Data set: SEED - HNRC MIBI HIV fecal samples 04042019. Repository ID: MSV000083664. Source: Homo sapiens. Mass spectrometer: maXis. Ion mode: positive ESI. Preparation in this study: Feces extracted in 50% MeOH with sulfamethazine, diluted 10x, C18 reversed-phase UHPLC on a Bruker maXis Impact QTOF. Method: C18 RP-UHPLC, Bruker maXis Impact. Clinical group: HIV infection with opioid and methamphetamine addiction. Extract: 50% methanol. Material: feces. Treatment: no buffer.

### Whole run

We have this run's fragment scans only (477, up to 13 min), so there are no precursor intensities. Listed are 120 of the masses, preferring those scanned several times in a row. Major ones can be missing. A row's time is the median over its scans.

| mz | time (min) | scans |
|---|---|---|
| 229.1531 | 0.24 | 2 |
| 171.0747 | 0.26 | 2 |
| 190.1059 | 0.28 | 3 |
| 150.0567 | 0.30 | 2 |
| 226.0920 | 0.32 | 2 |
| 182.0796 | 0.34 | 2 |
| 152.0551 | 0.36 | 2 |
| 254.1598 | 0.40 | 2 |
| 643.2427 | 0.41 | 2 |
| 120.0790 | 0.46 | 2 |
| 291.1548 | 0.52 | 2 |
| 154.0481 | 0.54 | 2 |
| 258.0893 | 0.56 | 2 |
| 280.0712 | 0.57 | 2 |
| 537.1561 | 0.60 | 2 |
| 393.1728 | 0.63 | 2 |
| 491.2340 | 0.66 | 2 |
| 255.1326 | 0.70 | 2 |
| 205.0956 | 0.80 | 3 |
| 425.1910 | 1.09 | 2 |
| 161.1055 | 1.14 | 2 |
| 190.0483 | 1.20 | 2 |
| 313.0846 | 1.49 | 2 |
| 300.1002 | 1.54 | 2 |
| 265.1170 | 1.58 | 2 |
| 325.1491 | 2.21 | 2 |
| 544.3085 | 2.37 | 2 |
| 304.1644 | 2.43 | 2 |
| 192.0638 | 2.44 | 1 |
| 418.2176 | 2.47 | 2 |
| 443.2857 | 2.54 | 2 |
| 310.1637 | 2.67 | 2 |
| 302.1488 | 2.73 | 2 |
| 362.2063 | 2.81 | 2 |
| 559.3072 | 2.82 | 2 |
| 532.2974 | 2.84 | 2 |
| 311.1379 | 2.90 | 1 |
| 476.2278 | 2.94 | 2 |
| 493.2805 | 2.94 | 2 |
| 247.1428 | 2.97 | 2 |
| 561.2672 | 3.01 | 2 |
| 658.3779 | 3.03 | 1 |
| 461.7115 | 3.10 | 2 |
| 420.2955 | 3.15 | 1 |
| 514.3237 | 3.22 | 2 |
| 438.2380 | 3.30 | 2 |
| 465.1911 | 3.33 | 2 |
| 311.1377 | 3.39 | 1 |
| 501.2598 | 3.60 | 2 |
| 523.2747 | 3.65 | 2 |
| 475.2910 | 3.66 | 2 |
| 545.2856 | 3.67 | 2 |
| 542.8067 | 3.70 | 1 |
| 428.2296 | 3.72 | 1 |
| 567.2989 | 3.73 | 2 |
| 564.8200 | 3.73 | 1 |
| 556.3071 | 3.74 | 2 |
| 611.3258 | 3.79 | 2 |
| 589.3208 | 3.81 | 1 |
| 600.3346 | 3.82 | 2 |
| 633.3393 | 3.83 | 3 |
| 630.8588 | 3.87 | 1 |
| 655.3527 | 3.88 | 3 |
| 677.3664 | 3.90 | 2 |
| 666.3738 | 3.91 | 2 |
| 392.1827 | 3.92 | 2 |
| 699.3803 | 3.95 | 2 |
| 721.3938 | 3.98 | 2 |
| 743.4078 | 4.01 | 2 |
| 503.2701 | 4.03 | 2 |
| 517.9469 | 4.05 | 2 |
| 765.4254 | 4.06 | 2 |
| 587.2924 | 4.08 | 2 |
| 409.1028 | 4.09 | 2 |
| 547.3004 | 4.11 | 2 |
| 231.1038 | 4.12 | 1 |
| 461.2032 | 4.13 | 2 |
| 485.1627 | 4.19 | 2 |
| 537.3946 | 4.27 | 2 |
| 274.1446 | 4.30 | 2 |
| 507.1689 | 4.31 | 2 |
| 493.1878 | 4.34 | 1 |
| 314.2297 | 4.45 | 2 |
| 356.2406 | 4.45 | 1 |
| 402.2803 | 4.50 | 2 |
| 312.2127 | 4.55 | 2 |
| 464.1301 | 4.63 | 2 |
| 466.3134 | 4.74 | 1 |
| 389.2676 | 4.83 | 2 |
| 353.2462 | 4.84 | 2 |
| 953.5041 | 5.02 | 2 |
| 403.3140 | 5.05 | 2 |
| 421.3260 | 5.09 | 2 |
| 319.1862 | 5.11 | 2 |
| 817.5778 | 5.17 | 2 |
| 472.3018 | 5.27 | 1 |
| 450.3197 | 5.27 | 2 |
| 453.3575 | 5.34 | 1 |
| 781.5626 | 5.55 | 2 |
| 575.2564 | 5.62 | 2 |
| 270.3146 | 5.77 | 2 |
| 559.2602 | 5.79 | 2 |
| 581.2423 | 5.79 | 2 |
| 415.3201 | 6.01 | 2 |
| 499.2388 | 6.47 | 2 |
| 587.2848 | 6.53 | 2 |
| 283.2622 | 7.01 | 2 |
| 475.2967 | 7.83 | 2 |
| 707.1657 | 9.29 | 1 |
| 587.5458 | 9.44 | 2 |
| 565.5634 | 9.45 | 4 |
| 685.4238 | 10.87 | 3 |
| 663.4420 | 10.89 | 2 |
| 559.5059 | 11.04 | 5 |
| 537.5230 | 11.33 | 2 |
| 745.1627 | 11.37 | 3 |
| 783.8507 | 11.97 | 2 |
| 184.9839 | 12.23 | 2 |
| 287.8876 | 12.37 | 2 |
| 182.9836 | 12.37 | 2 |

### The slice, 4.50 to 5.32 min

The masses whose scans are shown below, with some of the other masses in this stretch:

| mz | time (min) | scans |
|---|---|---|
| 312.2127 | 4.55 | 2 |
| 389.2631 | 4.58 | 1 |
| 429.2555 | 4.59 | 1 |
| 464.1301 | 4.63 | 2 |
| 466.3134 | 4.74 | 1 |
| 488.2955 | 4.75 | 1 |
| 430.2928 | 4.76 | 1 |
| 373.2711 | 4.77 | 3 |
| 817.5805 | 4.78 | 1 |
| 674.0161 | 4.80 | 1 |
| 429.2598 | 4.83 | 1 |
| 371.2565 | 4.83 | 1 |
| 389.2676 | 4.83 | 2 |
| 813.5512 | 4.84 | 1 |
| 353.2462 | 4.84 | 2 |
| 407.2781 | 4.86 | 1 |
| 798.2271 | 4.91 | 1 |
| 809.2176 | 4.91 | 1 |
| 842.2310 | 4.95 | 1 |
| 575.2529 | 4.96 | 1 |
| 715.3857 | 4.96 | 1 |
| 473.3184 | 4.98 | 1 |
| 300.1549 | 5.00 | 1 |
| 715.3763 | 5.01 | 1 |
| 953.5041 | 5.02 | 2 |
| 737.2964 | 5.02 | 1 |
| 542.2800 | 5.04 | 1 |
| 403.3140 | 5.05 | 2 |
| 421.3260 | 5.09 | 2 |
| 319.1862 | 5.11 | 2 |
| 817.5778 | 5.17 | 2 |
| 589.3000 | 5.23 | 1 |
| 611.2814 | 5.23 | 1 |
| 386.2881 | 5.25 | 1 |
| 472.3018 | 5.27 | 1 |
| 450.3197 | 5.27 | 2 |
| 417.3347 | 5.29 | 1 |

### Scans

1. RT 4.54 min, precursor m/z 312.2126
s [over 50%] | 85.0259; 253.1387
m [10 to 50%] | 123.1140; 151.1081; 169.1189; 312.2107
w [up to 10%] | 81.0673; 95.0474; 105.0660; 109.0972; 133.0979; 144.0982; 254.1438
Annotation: The ion is C17H30NO4+.
Assigned peaks:
81.0673 C6H9+
85.0259 C4H5O2+
95.0474 C6H7O+
123.1140 C9H15+
133.0979 C10H13+
169.1189 C10H17O2+
253.1387 C14H21O4+ loss of C3H9N
312.2107 C17H30NO4+ (precursor)

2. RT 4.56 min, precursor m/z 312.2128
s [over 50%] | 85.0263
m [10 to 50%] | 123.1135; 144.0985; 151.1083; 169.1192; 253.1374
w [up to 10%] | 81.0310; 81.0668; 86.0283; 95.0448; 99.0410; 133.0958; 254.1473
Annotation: Probably CAR 10:2, C17H29NO4, as [M+H]+.
Assigned peaks:
81.0310 C5H5O+
85.0263 C4H5O2+
144.0985 C7H14NO2+
151.1083 C10H15O+
169.1192 C10H17O2+

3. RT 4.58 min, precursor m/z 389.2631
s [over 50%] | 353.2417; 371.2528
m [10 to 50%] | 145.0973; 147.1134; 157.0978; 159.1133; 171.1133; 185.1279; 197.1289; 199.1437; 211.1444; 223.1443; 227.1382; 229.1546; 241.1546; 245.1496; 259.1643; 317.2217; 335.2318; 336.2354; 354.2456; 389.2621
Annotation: [M+H-2H2O]+ of C24H40O6; a weak lead is 2b-Hydroxycholate, CC(CCC(=O)O)C1CCC2C3C(O)CC4CC(O)C(O)CC4(C)C3CC(O)C12C or something close to it. Class: Steroids and steroid derivatives.
Assigned peaks:
147.1134 C11H15+
157.0978 C12H13+
159.1133 C12H15+
171.1133 C13H15+
197.1289 C15H17+
199.1437 C15H19+
211.1444 C16H19+
227.1382 C16H19O+
229.1546 C16H21O+
241.1546 C17H21O+
245.1496 C16H21O2+
259.1643 C17H23O2+
317.2217 C24H29+
335.2318 C24H31O+ loss of 3 H2O
353.2417 C24H33O2+ loss of 2 H2O
371.2528 C24H35O3+ loss of H2O
389.2621 C24H37O4+ (precursor)

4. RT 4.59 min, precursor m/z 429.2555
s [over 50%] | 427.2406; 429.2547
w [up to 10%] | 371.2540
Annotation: The ion is C24H38NaO5+. This scan alone may not settle the call.

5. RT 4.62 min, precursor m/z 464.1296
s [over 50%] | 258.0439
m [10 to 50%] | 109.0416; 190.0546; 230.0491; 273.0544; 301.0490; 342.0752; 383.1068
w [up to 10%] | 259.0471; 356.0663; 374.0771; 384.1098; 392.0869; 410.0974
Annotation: Candidate ion formulas, none certain: C21H26N3O5S2+, score 0.15.

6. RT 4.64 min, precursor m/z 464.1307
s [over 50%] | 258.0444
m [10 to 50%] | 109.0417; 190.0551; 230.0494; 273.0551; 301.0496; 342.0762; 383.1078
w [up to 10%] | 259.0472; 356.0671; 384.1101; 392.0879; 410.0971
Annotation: Candidate ion formulas, none certain: C17H26N3O10S+, score 0.17.

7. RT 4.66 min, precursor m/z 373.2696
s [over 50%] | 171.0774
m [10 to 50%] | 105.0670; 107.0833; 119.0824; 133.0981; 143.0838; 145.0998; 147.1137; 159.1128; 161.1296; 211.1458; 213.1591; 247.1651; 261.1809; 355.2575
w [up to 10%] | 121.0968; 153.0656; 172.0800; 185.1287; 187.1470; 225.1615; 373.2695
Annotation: Ion formula probably C24H37O3+.
Assigned peaks:
105.0670 C8H9+
107.0833 C8H11+
119.0824 C9H11+
133.0981 C10H13+
143.0838 C11H11+
145.0998 C11H13+
147.1137 C11H15+
161.1296 C12H17+
171.0774 C12H11O+
185.1287 C14H17+
187.1470 C14H19+
211.1458 C16H19+
213.1591 C16H21+
225.1615 C17H21+
247.1651 C16H23O2+
261.1809 C17H25O2+
355.2575 C24H35O2+ loss of H2O
373.2695 C24H37O3+ (precursor)

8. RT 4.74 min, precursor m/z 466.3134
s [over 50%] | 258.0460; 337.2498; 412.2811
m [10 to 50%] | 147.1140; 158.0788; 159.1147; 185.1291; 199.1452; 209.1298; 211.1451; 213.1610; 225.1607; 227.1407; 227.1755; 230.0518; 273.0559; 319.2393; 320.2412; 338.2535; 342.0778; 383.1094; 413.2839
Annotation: [M+H]+ of C26H43NO6, probably glycocholic acid, CC(CCC(=O)NCC(=O)O)C1CCC2C3C(O)CC4CC(O)CCC4(C)C3CC(O)C12C.
Possible structures for C26H43NO6 [M+H]+ (probability):
glycocholic acid, CC(CCC(=O)NCC(=O)O)C1CCC2C3C(O)CC4CC(O)CCC4(C)C3CC(O)C12C (0.81)
CC(CCC(=O)NCC(=O)O)C1CCC2C3(O)CCC4CC(O)CCC4(C)C3CC(O)C12C (0.07)
not listed (0.12)
Assigned peaks:
147.1140 C11H15+
158.0788 C7H12NO3+ from *C(C)CCC(=O)NCC(=O)O
159.1147 C12H15+
185.1291 C14H17+
199.1452 C15H19+
209.1298 C16H17+
211.1451 C16H19+
213.1610 C16H21+
225.1607 C17H21+
227.1407 C16H19O+
227.1755 C17H23+
319.2393 C24H31+
337.2498 C24H33O+
412.2811 C26H38NO3+ loss of 3 H2O

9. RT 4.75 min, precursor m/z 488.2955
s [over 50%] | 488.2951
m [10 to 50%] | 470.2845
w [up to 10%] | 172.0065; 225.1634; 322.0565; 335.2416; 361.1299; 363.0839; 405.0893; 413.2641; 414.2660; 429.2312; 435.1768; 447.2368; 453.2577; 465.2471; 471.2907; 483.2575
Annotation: Elutes with scan 8, and together they fit one molecule, C26H43NO6, as [M+H]+ there and [M+Na]+ here. [M+Na]+ of C26H43NO6; a weak lead is glycocholic acid, CC(CCC(=O)NCC(=O)O)C1CCC2C3C(O)CC4CC(O)CCC4(C)C3CC(O)C12C or something close to it.
Assigned peaks:
225.1634 C17H21+
470.2845 C26H41NNaO5+ loss of H2O
488.2951 C26H43NNaO6+ (precursor)

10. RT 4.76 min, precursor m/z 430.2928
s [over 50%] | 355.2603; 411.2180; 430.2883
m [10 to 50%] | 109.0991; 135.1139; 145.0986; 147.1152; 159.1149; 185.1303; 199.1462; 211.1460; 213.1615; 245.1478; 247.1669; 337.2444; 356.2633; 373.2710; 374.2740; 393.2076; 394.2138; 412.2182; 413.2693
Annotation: The ion is C26H40NO4+. This scan alone may not settle the call.
Assigned peaks:
109.0991 C8H13+
135.1139 C10H15+
145.0986 C11H13+
147.1152 C11H15+
159.1149 C12H15+
185.1303 C14H17+
199.1462 C15H19+
211.1460 C16H19+
213.1615 C16H21+
247.1669 C16H23O2+
355.2603 C24H35O2+ loss of C2H5NO2
373.2710 C24H37O3+ loss of C2H3NO
430.2883 C26H40NO4+ (precursor)

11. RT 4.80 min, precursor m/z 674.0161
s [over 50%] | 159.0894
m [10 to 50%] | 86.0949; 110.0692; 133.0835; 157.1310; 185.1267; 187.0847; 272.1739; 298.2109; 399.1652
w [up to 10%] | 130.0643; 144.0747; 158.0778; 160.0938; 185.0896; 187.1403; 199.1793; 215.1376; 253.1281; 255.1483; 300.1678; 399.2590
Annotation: Fragments with one fitting formula: 86.0949 C5H12N+.

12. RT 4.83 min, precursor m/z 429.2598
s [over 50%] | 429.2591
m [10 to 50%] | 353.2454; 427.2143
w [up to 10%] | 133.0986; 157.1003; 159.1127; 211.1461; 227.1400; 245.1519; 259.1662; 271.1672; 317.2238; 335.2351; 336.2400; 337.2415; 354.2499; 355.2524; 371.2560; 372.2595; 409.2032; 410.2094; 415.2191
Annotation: The ion is C24H38NaO5+.
Assigned peaks:
157.1003 C12H13+
211.1461 C16H19+
245.1519 C16H21O2+
271.1672 C18H23O2+
335.2351 C24H31O+
429.2591 C24H38NaO5+ (precursor)

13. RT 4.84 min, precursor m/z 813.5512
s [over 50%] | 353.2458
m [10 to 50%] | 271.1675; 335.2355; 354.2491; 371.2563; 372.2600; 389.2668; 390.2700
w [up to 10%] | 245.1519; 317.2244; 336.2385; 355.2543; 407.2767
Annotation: The ion is C48H77O10+.
Assigned peaks:
245.1519 C16H21O2+
271.1675 C18H23O2+
317.2244 C24H29+
371.2563 C24H35O3+
389.2668 C24H37O4+
407.2767 C24H39O5+

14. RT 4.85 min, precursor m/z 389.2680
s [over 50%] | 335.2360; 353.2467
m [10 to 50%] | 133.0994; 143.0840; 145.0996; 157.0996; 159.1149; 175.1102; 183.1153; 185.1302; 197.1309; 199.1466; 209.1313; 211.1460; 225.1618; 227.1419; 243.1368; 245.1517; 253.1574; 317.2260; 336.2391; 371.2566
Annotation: The ion is C24H37O4+.
Assigned peaks:
133.0994 C10H13+
143.0840 C11H11+
145.0996 C11H13+
157.0996 C12H13+
159.1149 C12H15+
175.1102 C12H15O+
183.1153 C14H15+
185.1302 C14H17+
197.1309 C15H17+
199.1466 C15H19+
209.1313 C16H17+
211.1460 C16H19+
225.1618 C17H21+
227.1419 C16H19O+
243.1368 C16H19O2+
245.1517 C16H21O2+
317.2260 C24H29+
335.2360 C24H31O+ loss of 3 H2O
353.2467 C24H33O2+ loss of 2 H2O
371.2566 C24H35O3+ loss of H2O

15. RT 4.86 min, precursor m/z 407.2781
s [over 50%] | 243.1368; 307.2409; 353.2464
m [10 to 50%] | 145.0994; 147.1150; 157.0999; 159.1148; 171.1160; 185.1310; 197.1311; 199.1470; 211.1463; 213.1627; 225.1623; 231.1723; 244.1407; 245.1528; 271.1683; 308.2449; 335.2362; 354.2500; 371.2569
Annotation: 3-alpha-7-beta-12-keto, C24H38O5, [M+H]+, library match (level 2). SMILES CC(CCC(=O)O)C1CCC2C3C(O)CC4CC(O)CCC4(C)C3CC(=O)C12C A positional isomer or stereoisomer could give the same spectrum.
Assigned peaks:
145.0994 C11H13+
147.1150 C11H15+
157.0999 C12H13+
159.1148 C12H15+
171.1160 C13H15+
185.1310 C14H17+
197.1311 C15H17+
199.1470 C15H19+
211.1463 C16H19+
213.1627 C16H21+
231.1723 C16H23O+
245.1528 C16H21O2+
307.2409 C23H31+
335.2362 C24H31O+
353.2464 C24H33O2+ loss of 3 H2O
371.2569 C24H35O3+ loss of 2 H2O

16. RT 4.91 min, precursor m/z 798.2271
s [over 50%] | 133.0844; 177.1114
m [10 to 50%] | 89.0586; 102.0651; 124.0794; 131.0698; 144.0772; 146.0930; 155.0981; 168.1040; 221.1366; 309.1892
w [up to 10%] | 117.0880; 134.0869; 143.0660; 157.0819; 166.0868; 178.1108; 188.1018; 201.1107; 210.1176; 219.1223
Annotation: Fragments with one fitting formula: 89.0586 C4H9O2+. Often a marker: 89.0586 (polyethylene glycol unit); isomers are possible.

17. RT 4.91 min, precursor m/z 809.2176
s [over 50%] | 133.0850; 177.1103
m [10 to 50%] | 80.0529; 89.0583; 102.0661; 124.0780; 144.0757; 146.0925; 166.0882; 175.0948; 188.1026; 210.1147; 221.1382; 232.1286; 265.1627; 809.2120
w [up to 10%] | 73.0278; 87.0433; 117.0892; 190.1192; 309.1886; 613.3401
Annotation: Fragments with one fitting formula: 89.0583 C4H9O2+, 87.0433 C4H7O2+, 73.0278 C3H5O2+. Often a marker: 89.0583 (polyethylene glycol unit); isomers are possible.

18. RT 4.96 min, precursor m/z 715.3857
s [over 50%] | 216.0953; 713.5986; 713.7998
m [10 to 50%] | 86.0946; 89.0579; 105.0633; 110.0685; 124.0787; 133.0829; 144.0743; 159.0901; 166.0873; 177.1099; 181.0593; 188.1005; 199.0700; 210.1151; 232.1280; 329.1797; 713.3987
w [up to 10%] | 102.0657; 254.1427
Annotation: Fragments with one fitting formula: 105.0633 C3H9N2O2+, 89.0579 C4H9O2+, 86.0946 C5H12N+. Often a marker: 89.0579 (polyethylene glycol unit), 86.0946 (leucine or isoleucine immonium); isomers are possible.

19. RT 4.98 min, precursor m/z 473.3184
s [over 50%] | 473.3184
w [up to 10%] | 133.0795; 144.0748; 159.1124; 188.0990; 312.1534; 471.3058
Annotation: Ion formula probably C27H46NaO5+. This ion alone may not settle the call.

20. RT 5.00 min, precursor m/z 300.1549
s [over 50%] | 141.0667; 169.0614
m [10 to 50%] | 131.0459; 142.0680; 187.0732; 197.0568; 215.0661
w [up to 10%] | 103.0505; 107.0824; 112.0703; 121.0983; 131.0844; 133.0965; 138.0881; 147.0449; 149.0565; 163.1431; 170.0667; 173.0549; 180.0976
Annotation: The ion is C18H22NO3+.
Assigned peaks:
121.0983 C9H13+
131.0459 C9H7O+
131.0844 C10H11+
138.0881 C8H12NO+
141.0667 C11H9+
149.0565 C9H9O2+
169.0614 C12H9O+
187.0732 C12H11O2+
197.0568 C13H9O2+
215.0661 C13H11O3+ loss of C5H11N

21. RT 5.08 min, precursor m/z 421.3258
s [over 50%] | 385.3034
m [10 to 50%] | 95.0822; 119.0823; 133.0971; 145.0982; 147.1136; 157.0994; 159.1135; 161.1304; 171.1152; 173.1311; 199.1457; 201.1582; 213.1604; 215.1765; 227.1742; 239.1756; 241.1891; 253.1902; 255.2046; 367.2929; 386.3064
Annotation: The ion is C26H45O4+. Class: Steroids and steroid derivatives.
Assigned peaks:
145.0982 C11H13+
147.1136 C11H15+
157.0994 C12H13+
159.1135 C12H15+
161.1304 C12H17+
171.1152 C13H15+
173.1311 C13H17+
199.1457 C15H19+
213.1604 C16H21+
215.1765 C16H23+
367.2929 C26H39O+ loss of 3 H2O
385.3034 C26H41O2+ loss of 2 H2O

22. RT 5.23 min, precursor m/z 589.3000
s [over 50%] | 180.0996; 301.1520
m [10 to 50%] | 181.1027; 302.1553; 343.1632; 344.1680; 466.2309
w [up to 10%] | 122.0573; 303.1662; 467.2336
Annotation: C33H41N4O6+; most likely C33H40N4O6 as [M+H]+. No structure assigned.
Possible structures for C33H40N4O6 [M+H]+ (probability):
C=CC1=C(C)C(Cc2[nH]c(Cc3[nH]c(CC4NC(=O)C(C)=C4C=C)c(C)c3CCC(=O)O)c(CCC(=O)O)c2C)NC1=O (0.40)
C=CC1=C(C)C(Cc2[nH]c(Cc3[nH]c(CC4NC(=O)C(C=C)=C4C)c(C)c3CCC(=O)O)c(CCC(=O)O)c2C)NC1=O (in silico) (0.03)
not listed (0.57)
Assigned peaks:
180.0996 C10H14NO2+

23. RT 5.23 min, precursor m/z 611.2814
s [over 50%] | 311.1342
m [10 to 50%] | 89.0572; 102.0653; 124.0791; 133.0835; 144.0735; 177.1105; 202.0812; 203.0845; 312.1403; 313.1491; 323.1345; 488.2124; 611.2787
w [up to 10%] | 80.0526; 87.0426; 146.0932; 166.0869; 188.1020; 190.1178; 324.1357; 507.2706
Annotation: Comes out with scan 22, and together they fit one molecule, C33H40N4O6, as [M+H]+ there and [M+Na]+ here. So this ion is probably C33H40N4NaO6+.
Assigned peaks:
87.0426 C4H7O2+
102.0653 C3H8N3O+
611.2787 C33H40N4NaO6+ (precursor)

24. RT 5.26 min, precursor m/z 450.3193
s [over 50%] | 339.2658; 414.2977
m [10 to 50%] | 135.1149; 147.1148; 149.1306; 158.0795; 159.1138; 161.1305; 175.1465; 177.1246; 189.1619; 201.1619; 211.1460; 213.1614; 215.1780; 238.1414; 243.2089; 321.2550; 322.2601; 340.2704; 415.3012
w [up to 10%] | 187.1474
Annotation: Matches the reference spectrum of Glycoursodeoxycholic acid. Formula C26H43NO5, ion [M+H]+, structure CC12CCC3C(C(O)CC4CC(O)CCC43C)C1CCC2C(C)CCC(=O)NCC(=O)O. Alternative with the same formula: glycodeoxycholic acid (CC(CCC(=O)NCC(=O)O)C1CCC2C3CCC4CC(O)CCC4(C)C3CC(O)C12C).
Assigned peaks:
135.1149 C10H15+
147.1148 C11H15+
149.1306 C11H17+
158.0795 C7H12NO3+
159.1138 C12H15+
161.1305 C12H17+
175.1465 C13H19+
177.1246 C12H17O+
187.1474 C14H19+
189.1619 C14H21+
201.1619 C15H21+
211.1460 C16H19+
213.1614 C16H21+
215.1780 C16H23+
238.1414 C13H20NO3+
243.2089 C18H27+
321.2550 C24H33+
339.2658 C24H35O+
414.2977 C26H40NO3+ loss of 2 H2O

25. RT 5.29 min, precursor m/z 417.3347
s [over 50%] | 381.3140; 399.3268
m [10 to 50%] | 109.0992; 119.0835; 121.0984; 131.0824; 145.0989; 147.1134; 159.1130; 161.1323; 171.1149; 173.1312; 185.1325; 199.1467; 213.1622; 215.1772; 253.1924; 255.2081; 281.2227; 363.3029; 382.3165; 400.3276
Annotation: C27H48O5, seen as [M+H-2H2O]+. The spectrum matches 5beta-Bufol, CC(CCCC(C)(O)CO)C1CCC2C3C(O)CC4CC(O)CCC4(C)C3CC(O)C12C (MSI level 2). The isomer CC(CO)C(O)CCC(C)C1CCC2C3C(O)CC4CC(O)CCC4(C)C3CC(O)C12C fits about as well.
Assigned peaks:
109.0992 C8H13+
119.0835 C9H11+
121.0984 C9H13+
131.0824 C10H11+
145.0989 C11H13+
147.1134 C11H15+
161.1323 C12H17+
171.1149 C13H15+
173.1312 C13H17+
185.1325 C14H17+
199.1467 C15H19+
213.1622 C16H21+
215.1772 C16H23+
255.2081 C19H27+
363.3029 C27H39+ loss of 3 H2O
381.3140 C27H41O+ loss of 2 H2O

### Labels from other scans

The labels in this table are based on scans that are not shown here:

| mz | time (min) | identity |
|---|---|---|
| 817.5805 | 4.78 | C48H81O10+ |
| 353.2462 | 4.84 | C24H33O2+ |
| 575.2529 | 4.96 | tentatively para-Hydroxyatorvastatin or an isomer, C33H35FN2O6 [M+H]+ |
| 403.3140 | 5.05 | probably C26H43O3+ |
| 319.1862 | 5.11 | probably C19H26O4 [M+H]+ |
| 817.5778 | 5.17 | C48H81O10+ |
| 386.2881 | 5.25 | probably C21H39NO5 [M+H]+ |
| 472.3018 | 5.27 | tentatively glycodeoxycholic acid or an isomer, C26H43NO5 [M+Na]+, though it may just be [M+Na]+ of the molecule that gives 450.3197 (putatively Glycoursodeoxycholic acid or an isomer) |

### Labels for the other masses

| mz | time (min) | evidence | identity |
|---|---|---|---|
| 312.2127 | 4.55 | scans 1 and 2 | likely CAR 10:2, C17H29NO4 [M+H]+ |
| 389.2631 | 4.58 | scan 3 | tentatively 2b-Hydroxycholate or an isomer, C24H40O6 [M+H-2H2O]+ |
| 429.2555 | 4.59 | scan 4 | probably C24H38NaO5+ |
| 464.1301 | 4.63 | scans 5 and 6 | unknown |
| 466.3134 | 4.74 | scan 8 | likely glycocholic acid, C26H43NO6 [M+H]+ |
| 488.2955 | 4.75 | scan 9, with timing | probably [M+Na]+ of the molecule that gives 466.3134 (likely glycocholic acid) |
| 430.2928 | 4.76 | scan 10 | probably C26H40NO4+ |
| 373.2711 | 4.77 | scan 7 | tentatively C24H37O3+ |
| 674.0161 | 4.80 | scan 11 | unknown |
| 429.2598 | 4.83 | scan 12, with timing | probably [M+Na]+ of the molecule that gives 407.2781 (putatively 3-alpha-7-beta-12-keto) |
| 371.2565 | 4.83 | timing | probably [M+H-2H2O]+ of the molecule that gives 407.2781 (putatively 3-alpha-7-beta-12-keto) |
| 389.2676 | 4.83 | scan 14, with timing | probably [M+H-H2O]+ of the molecule that gives 407.2781 (putatively 3-alpha-7-beta-12-keto) |
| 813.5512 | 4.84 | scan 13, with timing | probably [2M+H]+ of the molecule that gives 407.2781 (putatively 3-alpha-7-beta-12-keto) |
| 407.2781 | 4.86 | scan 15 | putatively 3-alpha-7-beta-12-keto, C24H38O5 [M+H]+ |
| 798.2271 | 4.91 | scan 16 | unknown |
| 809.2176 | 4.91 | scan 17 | unknown |
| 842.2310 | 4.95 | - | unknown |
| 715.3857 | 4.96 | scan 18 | unknown |
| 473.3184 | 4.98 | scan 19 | tentatively C27H46NaO5+ |
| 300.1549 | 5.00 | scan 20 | C18H22NO3+ |
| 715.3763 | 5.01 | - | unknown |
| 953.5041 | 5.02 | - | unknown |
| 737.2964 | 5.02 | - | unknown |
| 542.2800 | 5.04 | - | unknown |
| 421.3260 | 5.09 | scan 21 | C26H45O4+ |
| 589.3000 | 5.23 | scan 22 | probably C33H40N4O6 [M+H]+ |
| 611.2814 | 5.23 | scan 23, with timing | probably [M+Na]+ of the molecule that gives 589.3000 (C33H40N4O6) |
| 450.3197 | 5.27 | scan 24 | putatively Glycoursodeoxycholic acid or an isomer, C26H43NO5 [M+H]+ |
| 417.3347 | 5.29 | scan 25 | putatively 5beta-Bufol or an isomer, C27H48O5 [M+H-2H2O]+ |

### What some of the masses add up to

- At 4.74 min, 2 masses probably come from one molecule, likely glycocholic acid (C26H43NO6): 466.3134 [M+H]+ and 488.2955 [M+Na]+.
- At 4.86 min, 5 masses probably come from one molecule, putatively 3-alpha-7-beta-12-keto (C24H38O5): 407.2781 [M+H]+, 429.2598 [M+Na]+, 389.2676 [M+H-H2O]+, 371.2565 [M+H-2H2O]+ and 813.5512 [2M+H]+.
- At 5.23 min, 2 masses probably come from one molecule, C33H40N4O6: 589.3000 [M+H]+ and 611.2814 [M+Na]+.